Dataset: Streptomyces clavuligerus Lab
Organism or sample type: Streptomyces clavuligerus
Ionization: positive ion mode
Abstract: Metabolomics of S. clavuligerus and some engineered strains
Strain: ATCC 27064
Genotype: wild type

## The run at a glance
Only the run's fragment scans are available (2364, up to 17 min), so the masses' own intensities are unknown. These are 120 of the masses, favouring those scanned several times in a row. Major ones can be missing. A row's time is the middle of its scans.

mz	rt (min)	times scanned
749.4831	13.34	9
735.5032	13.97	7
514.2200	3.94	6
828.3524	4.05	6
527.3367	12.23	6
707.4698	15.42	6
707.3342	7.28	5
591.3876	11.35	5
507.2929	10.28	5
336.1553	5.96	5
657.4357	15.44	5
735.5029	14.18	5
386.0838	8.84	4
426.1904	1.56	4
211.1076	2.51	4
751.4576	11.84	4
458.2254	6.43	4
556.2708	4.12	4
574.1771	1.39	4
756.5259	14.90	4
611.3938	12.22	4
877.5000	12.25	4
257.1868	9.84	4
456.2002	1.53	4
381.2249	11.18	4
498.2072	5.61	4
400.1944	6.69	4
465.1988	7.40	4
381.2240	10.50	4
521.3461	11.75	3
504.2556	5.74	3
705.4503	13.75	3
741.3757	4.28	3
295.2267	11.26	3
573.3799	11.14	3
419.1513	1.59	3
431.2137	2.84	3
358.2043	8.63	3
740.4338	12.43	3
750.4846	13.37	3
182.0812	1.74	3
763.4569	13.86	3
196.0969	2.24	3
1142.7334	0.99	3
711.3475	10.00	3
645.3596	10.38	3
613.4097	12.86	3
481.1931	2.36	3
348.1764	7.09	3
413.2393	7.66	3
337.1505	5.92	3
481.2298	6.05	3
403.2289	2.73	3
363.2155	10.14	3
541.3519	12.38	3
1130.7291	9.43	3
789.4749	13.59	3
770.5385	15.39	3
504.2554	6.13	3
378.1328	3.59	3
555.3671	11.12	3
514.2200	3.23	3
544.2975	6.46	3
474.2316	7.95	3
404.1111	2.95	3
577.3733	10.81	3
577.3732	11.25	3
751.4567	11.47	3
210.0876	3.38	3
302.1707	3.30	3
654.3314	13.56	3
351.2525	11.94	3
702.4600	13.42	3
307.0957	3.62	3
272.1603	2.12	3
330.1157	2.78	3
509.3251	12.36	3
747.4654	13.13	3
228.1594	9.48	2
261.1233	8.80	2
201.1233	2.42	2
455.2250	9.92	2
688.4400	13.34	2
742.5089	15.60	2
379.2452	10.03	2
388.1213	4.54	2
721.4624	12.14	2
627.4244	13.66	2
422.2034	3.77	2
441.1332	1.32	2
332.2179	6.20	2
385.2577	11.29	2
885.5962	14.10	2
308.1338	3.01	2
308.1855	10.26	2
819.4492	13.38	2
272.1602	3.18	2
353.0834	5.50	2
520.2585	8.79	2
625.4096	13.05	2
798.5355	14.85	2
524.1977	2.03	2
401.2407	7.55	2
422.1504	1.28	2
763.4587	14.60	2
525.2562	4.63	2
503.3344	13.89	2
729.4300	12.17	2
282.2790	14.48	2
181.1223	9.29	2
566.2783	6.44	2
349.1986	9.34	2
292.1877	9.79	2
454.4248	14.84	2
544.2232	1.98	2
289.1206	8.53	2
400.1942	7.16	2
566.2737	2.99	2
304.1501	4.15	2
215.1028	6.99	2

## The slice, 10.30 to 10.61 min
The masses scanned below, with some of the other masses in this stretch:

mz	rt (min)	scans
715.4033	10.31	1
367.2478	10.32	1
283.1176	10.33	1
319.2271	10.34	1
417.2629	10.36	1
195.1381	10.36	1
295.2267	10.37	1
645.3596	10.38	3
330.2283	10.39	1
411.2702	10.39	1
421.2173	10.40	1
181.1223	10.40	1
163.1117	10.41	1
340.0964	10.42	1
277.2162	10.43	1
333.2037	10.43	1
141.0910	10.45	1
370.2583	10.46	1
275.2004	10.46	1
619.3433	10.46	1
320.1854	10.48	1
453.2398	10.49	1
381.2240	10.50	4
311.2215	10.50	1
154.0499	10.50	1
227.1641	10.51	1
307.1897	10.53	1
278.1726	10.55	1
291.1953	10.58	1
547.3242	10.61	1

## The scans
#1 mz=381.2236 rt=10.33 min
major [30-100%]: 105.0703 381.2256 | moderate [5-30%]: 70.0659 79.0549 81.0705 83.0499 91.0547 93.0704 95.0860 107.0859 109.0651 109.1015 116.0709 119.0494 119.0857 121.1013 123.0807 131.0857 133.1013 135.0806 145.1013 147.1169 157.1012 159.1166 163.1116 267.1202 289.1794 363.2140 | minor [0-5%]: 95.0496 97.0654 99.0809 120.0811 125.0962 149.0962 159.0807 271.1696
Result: Precursor loses H2O to 363.2140. Small ions: 163.1116 C11H15O+, 159.1166 C12H15+, 157.1012 C12H13+, 149.0962 C10H13O+, 147.1169 C11H15+, 145.1013 C11H13+, 135.0806 C9H11O+, 133.1013 C10H13+, 131.0857 C10H11+, 125.0962 C8H13O+, 123.0807 C8H11O+, 121.1013 C9H13+, 120.0811 C8H10N+, 119.0857 C9H11+, 116.0709 C5H10NO2+, 109.1015 C8H13+, 109.0651 C7H9O+, 107.0859 C8H11+, 105.0703 C8H9+, 99.0809 C6H11O+, 97.0654 C6H9O+, 95.0860 C7H11+, 95.0496 C6H7O+, 93.0704 C7H9+, 91.0547 C7H7+. Commonly read as 91.0547 (benzyl or tropylium), though other structures fit. No confident formula. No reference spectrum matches.

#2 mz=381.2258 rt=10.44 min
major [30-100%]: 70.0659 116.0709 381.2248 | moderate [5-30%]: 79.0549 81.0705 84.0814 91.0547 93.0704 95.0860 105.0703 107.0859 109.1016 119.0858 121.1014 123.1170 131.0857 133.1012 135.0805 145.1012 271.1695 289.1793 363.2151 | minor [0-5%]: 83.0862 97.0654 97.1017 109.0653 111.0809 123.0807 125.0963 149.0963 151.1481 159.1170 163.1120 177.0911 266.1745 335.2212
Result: Precursor loses H2O to 363.2151. Small ions: 159.1170 C12H15+, 151.1481 C11H19+, 145.1012 C11H13+, 135.0805 C9H11O+, 133.1012 C10H13+, 131.0857 C10H11+, 125.0963 C8H13O+, 123.1170 C9H15+, 123.0807 C8H11O+, 121.1014 C9H13+, 119.0858 C9H11+, 116.0709 C5H10NO2+, 109.1016 C8H13+, 107.0859 C8H11+, 105.0703 C8H9+, 95.0860 C7H11+, 93.0704 C7H9+, 91.0547 C7H7+. No confident formula. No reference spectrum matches.

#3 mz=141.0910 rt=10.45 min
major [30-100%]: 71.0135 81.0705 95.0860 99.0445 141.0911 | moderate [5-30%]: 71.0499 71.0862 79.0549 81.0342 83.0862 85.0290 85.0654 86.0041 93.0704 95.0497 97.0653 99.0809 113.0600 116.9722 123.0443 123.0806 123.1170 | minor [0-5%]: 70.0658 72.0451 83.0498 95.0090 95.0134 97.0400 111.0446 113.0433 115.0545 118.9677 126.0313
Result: C8H13O2+; most likely C8H12O2 as [M+H]+. No structure assigned. (p = 0.87).
Fragment ions: 141.0911 precursor | 123.0806 C8H11O+ | 113.0600 C6H9O2+ | 99.0809 C6H11O+ | 99.0445 C5H7O2+ | 97.0653 C6H9O+ | 95.0860 C7H11+ | 95.0497 C6H7O+ | 93.0704 C7H9+ | 85.0654 C5H9O+ | 85.0290 C4H5O2+ | 83.0862 C6H11+ | 83.0498 C5H7O+ | 81.0705 C6H9+ | 81.0342 C5H5O+ | 79.0549 C6H7+ | 71.0862 C5H11+ | 71.0499 C4H7O+ | 71.0135 C3H3O2+

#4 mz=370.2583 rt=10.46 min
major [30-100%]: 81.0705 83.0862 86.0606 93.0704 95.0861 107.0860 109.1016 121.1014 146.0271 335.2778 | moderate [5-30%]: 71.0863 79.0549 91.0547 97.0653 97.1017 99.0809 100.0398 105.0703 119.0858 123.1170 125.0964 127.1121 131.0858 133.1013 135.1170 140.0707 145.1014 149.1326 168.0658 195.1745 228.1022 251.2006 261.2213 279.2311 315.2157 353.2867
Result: Best ion formula, uncertain: C20H36NO5+. (p = 0.65).
Fragment ions: 261.2213 C18H29O+ | 251.2006 C16H27O2+ | 195.1745 C13H23O+ | 168.0658 C8H10NO3+ | 149.1326 C11H17+ | 145.1014 C11H13+ | 140.0707 C7H10NO2+ | 135.1170 C10H15+ | 133.1013 C10H13+ | 131.0858 C10H11+ | 127.1121 C8H15O+ | 125.0964 C8H13O+ | 123.1170 C9H15+ | 121.1014 C9H13+ | 119.0858 C9H11+ | 109.1016 C8H13+ | 107.0860 C8H11+ | 105.0703 C8H9+ | 100.0398 C4H6NO2+ | 99.0809 C6H11O+ | 97.1017 C7H13+ | 97.0653 C6H9O+ | 95.0861 C7H11+ | 93.0704 C7H9+ | 91.0547 C7H7+ | 86.0606 C4H8NO+ | 83.0862 C6H11+ | 81.0705 C6H9+ | 79.0549 C6H7+ | 71.0863 C5H11+

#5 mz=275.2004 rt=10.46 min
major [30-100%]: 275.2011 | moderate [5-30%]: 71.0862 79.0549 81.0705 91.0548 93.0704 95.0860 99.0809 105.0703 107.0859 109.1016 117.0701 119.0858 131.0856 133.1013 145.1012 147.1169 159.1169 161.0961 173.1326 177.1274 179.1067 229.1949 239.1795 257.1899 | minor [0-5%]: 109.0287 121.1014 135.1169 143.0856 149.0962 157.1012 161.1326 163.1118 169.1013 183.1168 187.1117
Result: The ion is C18H27O2+. (p = 1.00). Likely class: Fatty Acyls. May be an in-source fragment.
Fragment ions: 275.2011 precursor | 257.1899 C18H25O+ | 239.1795 C18H23+ | 229.1949 C17H25+ | 187.1117 C13H15O+ | 179.1067 C11H15O2+ | 177.1274 C12H17O+ | 173.1326 C13H17+ | 163.1118 C11H15O+ | 161.1326 C12H17+ | 161.0961 C11H13O+ | 159.1169 C12H15+ | 157.1012 C12H13+ | 149.0962 C10H13O+ | 147.1169 C11H15+ | 145.1012 C11H13+ | 143.0856 C11H11+ | 135.1169 C10H15+ | 133.1013 C10H13+ | 131.0856 C10H11+ | 121.1014 C9H13+ | 119.0858 C9H11+ | 117.0701 C9H9+ | 109.1016 C8H13+ | 109.0287 C6H5O2+ | 107.0859 C8H11+ | 105.0703 C8H9+ | 99.0809 C6H11O+ | 95.0860 C7H11+ | 93.0704 C7H9+ | 91.0548 C7H7+ | 81.0705 C6H9+ | 79.0549 C6H7+ | 71.0862 C5H11+

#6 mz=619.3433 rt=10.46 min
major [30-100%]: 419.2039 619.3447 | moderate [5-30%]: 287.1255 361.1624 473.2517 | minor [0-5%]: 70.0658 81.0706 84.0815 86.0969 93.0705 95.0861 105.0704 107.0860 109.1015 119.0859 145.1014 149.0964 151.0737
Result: C32H52NaO10+; most likely C32H52O10 as [M+Na]+. No structure assigned. (p = 0.88).
Fragment ions: 619.3447 precursor | 473.2517 C25H38NaO7+ | 419.2039 C21H32NaO7+ | 361.1624 C18H26NaO6+ | 287.1255 C15H20NaO4+ | 119.0859 C9H11+ | 107.0860 C8H11+ | 93.0705 C7H9+

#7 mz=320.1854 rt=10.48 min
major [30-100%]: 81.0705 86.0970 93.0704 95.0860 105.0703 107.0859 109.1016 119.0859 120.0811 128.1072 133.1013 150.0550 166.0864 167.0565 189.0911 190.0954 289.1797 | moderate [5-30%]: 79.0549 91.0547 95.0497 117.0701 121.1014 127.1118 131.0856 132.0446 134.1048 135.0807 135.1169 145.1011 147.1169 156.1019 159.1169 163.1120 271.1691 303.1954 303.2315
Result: C18H26NO4+; most likely C18H25NO4 as [M+H]+. No structure assigned. (p = 0.93). Likely class: Carboxylic acids and derivatives.
Fragment ions: 189.0911 C12H13O2+ | 166.0864 C9H12NO2+ | 163.1120 C11H15O+ | 159.1169 C12H15+ | 156.1019 C8H14NO2+ | 150.0550 C8H8NO2+ | 147.1169 C11H15+ | 145.1011 C11H13+ | 135.1169 C10H15+ | 135.0807 C9H11O+ | 133.1013 C10H13+ | 132.0446 C8H6NO+ | 131.0856 C10H11+ | 128.1072 C7H14NO+ | 127.1118 C8H15O+ | 121.1014 C9H13+ | 120.0811 C8H10N+ | 119.0859 C9H11+ | 117.0701 C9H9+ | 109.1016 C8H13+ | 107.0859 C8H11+ | 105.0703 C8H9+ | 95.0860 C7H11+ | 95.0497 C6H7O+ | 93.0704 C7H9+ | 91.0547 C7H7+ | 86.0970 C5H12N+ | 81.0705 C6H9+ | 79.0549 C6H7+

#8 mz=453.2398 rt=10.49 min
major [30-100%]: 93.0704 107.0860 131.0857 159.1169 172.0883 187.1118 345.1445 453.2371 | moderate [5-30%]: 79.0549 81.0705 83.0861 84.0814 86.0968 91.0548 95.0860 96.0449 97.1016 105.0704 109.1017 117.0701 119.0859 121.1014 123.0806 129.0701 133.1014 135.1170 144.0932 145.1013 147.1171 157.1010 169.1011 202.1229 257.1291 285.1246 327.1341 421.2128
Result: The ion is C26H33N2O5+. (p = 0.92).
Fragment ions: 453.2371 precursor | 421.2128 C25H29N2O4+ | 345.1445 C18H21N2O5+ | 327.1341 C18H19N2O4+ | 285.1246 C16H17N2O3+ | 257.1291 C15H17N2O2+ | 202.1229 C13H16NO+ | 187.1118 C13H15O+ | 172.0883 C12H12O+• | 169.1011 C13H13+ | 159.1169 C12H15+ | 157.1010 C12H13+ | 147.1171 C11H15+ | 145.1013 C11H13+ | 144.0932 C11H12+• | 135.1170 C10H15+ | 133.1014 C10H13+ | 131.0857 C10H11+ | 129.0701 C10H9+ | 123.0806 C8H11O+ | 121.1014 C9H13+ | 119.0859 C9H11+ | 117.0701 C9H9+ | 109.1017 C8H13+ | 107.0860 C8H11+ | 105.0704 C8H9+ | 97.1016 C7H13+ | 96.0449 C5H6NO+ | 95.0860 C7H11+ | 93.0704 C7H9+ | 91.0548 C7H7+ | 86.0968 C5H12N+ | 84.0814 C5H10N+ | 83.0861 C6H11+ | 81.0705 C6H9+ | 79.0549 C6H7+

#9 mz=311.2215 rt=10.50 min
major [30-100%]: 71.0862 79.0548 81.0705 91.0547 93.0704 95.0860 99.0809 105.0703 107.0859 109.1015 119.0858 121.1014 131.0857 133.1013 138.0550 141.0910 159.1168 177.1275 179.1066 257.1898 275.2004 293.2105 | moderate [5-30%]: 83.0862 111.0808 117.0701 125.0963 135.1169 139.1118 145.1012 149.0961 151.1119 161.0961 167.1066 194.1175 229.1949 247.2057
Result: The ion is C18H31O4+. (p = 1.00). Likely class: Fatty Acyls.
Fragment ions: 293.2105 C18H29O3+ | 275.2004 C18H27O2+ | 257.1898 C18H25O+ | 247.2057 C17H27O+ | 229.1949 C17H25+ | 179.1066 C11H15O2+ | 177.1275 C12H17O+ | 167.1066 C10H15O2+ | 161.0961 C11H13O+ | 159.1168 C12H15+ | 151.1119 C10H15O+ | 149.0961 C10H13O+ | 145.1012 C11H13+ | 141.0910 C8H13O2+ | 139.1118 C9H15O+ | 135.1169 C10H15+ | 133.1013 C10H13+ | 131.0857 C10H11+ | 125.0963 C8H13O+ | 121.1014 C9H13+ | 119.0858 C9H11+ | 117.0701 C9H9+ | 111.0808 C7H11O+ | 109.1015 C8H13+ | 107.0859 C8H11+ | 105.0703 C8H9+ | 99.0809 C6H11O+ | 95.0860 C7H11+ | 93.0704 C7H9+ | 91.0547 C7H7+ | 83.0862 C6H11+ | 81.0705 C6H9+ | 79.0548 C6H7+ | 71.0862 C5H11+

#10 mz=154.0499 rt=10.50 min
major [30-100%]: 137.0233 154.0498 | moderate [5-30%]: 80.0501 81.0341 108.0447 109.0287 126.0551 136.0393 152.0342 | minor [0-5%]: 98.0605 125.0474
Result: C7H8NO3+; most likely C7H7NO3 as [M+H]+. No structure assigned. (p = 0.76).
Fragment ions: 154.0498 precursor | 137.0233 C7H5O3+ | 136.0393 C7H6NO2+ | 126.0551 C6H8NO2+ | 109.0287 C6H5O2+ | 108.0447 C6H6NO+ | 98.0605 C5H8NO+ | 81.0341 C5H5O+ | 80.0501 C5H6N+

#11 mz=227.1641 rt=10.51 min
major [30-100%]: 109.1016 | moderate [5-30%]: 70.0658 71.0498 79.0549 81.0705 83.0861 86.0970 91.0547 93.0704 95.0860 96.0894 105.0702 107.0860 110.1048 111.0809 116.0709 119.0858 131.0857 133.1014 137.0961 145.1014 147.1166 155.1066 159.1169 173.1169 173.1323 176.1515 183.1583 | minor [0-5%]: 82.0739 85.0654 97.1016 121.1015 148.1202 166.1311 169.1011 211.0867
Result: Small ions: 173.1169 C9H17O3+, 155.1066 C9H15O2+, 137.0961 C9H13O+, 111.0809 C7H11O+, 109.1016 C8H13+, 107.0860 C8H11+, 95.0860 C7H11+, 93.0704 C7H9+. No confident formula. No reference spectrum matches.

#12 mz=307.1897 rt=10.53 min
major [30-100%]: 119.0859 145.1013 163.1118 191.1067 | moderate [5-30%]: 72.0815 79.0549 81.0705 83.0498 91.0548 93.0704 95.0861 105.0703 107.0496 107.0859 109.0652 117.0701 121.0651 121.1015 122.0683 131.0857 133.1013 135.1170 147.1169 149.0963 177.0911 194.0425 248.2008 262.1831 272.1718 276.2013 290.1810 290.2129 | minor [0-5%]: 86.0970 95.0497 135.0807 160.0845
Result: The ion is C18H27O4+. A better scan would help confirm this. (p = 0.92).
Fragment ions: 191.1067 C12H15O2+ | 177.0911 C11H13O2+ | 163.1118 C11H15O+ | 149.0963 C10H13O+ | 147.1169 C11H15+ | 145.1013 C11H13+ | 135.1170 C10H15+ | 135.0807 C9H11O+ | 133.1013 C10H13+ | 131.0857 C10H11+ | 121.1015 C9H13+ | 121.0651 C8H9O+ | 119.0859 C9H11+ | 117.0701 C9H9+ | 109.0652 C7H9O+ | 107.0859 C8H11+ | 107.0496 C7H7O+ | 105.0703 C8H9+ | 95.0861 C7H11+ | 95.0497 C6H7O+ | 93.0704 C7H9+ | 91.0548 C7H7+ | 83.0498 C5H7O+ | 81.0705 C6H9+ | 79.0549 C6H7+

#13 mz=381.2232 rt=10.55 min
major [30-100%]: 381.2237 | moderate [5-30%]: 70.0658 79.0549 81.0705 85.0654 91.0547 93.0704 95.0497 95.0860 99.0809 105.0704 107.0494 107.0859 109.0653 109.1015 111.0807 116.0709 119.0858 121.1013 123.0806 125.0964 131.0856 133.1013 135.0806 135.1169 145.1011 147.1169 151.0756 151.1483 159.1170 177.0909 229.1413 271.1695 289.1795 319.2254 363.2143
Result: Precursor loses H2O to 363.2143. Small ions: 159.1170 C12H15+, 151.1483 C11H19+, 151.0756 C9H11O2+, 147.1169 C11H15+, 145.1011 C11H13+, 135.1169 C10H15+, 135.0806 C9H11O+, 133.1013 C10H13+, 131.0856 C10H11+, 125.0964 C8H13O+, 123.0806 C8H11O+, 121.1013 C9H13+, 119.0858 C9H11+, 116.0709 C5H10NO2+, 111.0807 C7H11O+, 109.1015 C8H13+, 109.0653 C7H9O+, 107.0859 C8H11+, 107.0494 C7H7O+, 105.0704 C8H9+, 99.0809 C6H11O+, 95.0860 C7H11+, 95.0497 C6H7O+, 93.0704 C7H9+, 91.0547 C7H7+. Commonly read as 91.0547 (benzyl or tropylium), though other structures fit. No confident formula. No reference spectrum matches.

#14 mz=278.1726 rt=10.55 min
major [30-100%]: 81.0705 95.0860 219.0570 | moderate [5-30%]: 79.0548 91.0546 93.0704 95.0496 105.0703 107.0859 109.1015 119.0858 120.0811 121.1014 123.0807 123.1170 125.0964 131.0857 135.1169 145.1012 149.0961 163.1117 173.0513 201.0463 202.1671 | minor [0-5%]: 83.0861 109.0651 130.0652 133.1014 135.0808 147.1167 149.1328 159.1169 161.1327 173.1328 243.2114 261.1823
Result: Small ions: 135.1169 C10H15+, 125.0964 C8H13O+, 123.1170 C9H15+, 123.0807 C8H11O+, 121.1014 C9H13+, 109.1015 C8H13+, 107.0859 C8H11+, 95.0860 C7H11+, 95.0496 C6H7O+, 93.0704 C7H9+. No confident formula. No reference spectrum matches.

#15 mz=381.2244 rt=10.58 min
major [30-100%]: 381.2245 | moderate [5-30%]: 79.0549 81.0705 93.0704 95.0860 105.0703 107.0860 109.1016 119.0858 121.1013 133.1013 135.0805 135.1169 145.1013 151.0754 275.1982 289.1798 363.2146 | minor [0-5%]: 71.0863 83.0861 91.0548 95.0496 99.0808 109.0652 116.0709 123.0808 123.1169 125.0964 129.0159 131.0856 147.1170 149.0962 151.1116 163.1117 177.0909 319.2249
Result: Precursor loses H2O to 363.2146. Small ions: 163.1117 C11H15O+, 151.1116 C10H15O+, 149.0962 C10H13O+, 147.1170 C11H15+, 145.1013 C11H13+, 135.1169 C10H15+, 135.0805 C9H11O+, 133.1013 C10H13+, 131.0856 C10H11+, 125.0964 C8H13O+, 123.1169 C9H15+, 123.0808 C8H11O+, 121.1013 C9H13+, 119.0858 C9H11+, 116.0709 C5H10NO2+, 109.1016 C8H13+, 109.0652 C7H9O+, 107.0860 C8H11+, 105.0703 C8H9+, 99.0808 C6H11O+, 95.0860 C7H11+, 95.0496 C6H7O+, 93.0704 C7H9+, 91.0548 C7H7+, 83.0861 C6H11+. Commonly read as 91.0548 (benzyl or tropylium), though other structures fit. No confident formula. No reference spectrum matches.

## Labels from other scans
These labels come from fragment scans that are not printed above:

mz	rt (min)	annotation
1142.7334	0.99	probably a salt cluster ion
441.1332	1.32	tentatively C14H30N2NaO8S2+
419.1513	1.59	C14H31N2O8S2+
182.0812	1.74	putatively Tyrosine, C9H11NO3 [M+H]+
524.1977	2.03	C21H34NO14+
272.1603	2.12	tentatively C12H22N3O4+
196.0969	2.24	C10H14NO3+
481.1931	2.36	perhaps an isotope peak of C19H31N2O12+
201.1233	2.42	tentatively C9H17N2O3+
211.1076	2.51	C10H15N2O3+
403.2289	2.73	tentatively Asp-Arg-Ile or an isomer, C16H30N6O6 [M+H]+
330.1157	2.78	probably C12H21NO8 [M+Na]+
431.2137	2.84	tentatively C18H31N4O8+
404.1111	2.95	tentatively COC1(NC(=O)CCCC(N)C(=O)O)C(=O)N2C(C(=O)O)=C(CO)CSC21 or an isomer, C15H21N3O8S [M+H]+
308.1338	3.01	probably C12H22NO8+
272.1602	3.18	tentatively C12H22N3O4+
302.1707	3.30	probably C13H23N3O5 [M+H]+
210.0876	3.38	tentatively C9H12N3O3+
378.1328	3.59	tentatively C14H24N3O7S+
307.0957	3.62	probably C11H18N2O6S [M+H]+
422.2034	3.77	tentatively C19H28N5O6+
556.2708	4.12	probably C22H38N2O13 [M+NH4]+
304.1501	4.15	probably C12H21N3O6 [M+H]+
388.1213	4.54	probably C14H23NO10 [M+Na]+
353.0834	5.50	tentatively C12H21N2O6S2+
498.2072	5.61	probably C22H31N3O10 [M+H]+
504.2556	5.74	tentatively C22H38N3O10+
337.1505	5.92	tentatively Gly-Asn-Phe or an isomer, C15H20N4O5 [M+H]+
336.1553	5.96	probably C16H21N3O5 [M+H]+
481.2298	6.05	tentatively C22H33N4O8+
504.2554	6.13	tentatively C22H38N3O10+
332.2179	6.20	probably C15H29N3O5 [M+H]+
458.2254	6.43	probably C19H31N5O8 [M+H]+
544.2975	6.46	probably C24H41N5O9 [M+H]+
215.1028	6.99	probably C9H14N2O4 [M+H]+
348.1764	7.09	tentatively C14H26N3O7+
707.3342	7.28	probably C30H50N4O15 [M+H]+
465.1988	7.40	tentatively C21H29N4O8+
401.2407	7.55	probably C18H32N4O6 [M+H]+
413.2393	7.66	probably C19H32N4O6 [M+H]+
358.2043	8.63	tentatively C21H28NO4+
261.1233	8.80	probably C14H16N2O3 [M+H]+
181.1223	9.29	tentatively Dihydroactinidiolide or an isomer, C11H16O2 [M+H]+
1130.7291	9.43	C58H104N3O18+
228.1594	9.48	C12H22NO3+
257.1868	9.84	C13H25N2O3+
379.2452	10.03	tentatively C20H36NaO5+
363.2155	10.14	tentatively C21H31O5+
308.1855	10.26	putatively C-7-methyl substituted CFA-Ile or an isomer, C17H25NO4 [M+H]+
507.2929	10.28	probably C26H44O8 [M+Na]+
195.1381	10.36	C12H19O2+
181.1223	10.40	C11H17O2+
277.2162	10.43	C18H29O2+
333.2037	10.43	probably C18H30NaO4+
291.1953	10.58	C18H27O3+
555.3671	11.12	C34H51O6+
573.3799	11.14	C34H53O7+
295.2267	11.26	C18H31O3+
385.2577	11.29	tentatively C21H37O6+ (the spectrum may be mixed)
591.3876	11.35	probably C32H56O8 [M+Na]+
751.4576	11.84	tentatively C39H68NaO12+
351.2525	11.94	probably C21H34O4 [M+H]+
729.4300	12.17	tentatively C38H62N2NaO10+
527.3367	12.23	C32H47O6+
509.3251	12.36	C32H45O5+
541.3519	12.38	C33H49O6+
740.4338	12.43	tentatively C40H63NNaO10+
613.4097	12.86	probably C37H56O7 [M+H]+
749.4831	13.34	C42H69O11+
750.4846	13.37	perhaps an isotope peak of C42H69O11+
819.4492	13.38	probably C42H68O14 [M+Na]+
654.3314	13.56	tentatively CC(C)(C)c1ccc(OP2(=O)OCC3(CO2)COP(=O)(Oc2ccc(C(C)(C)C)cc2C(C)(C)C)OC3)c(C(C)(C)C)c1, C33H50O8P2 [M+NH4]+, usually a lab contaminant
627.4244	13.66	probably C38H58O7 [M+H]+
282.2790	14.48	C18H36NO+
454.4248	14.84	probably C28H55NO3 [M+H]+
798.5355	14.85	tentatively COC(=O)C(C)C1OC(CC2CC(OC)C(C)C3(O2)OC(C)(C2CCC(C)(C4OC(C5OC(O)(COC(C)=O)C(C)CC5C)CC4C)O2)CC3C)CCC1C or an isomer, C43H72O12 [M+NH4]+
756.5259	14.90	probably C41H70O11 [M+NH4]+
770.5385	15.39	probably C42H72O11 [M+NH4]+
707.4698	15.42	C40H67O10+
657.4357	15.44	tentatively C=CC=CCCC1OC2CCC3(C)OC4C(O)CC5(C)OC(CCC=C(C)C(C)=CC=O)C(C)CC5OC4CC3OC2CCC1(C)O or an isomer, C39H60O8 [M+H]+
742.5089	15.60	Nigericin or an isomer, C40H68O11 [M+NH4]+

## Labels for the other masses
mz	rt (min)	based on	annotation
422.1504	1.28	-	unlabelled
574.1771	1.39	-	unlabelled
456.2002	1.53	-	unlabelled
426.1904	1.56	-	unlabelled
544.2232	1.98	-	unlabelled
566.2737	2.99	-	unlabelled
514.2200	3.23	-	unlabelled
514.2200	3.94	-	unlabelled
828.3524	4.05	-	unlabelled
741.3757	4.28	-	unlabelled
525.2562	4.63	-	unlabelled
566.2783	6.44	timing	probably [M+Na]+ of the molecule that gives 544.2975 (C24H41N5O9)
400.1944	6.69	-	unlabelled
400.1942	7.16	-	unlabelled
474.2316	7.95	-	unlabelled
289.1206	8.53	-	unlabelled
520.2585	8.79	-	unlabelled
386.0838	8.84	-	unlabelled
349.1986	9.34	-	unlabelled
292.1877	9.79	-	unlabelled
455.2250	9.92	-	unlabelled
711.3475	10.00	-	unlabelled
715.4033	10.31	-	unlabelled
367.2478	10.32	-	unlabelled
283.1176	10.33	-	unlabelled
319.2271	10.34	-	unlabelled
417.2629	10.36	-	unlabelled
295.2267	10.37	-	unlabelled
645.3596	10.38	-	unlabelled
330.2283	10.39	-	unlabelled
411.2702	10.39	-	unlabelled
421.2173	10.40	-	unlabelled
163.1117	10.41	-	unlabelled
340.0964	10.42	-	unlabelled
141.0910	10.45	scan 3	probably C8H12O2 [M+H]+
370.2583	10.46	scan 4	tentatively C20H36NO5+
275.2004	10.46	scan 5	C18H27O2+
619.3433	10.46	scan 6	probably C32H52O10 [M+Na]+
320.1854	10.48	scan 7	probably C18H25NO4 [M+H]+
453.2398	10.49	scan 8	C26H33N2O5+
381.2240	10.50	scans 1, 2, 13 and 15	unlabelled
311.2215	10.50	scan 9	C18H31O4+
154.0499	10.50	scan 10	probably C7H7NO3 [M+H]+
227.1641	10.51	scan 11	unlabelled
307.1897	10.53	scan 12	probably C18H27O4+
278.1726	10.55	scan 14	unlabelled
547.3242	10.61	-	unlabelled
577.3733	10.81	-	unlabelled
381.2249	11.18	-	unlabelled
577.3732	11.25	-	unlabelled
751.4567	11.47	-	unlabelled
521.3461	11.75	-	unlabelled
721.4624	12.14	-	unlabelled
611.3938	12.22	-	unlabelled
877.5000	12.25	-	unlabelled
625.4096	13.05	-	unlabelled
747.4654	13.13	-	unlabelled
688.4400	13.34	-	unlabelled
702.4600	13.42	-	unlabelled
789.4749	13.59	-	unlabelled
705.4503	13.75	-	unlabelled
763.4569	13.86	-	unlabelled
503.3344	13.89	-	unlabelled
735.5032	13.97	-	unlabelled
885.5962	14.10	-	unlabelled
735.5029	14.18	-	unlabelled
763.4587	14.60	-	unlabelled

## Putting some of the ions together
- At 6.46 min, 2 masses probably come from one molecule, C24H41N5O9: 544.2975 [M+H]+ and 566.2783 [M+Na]+.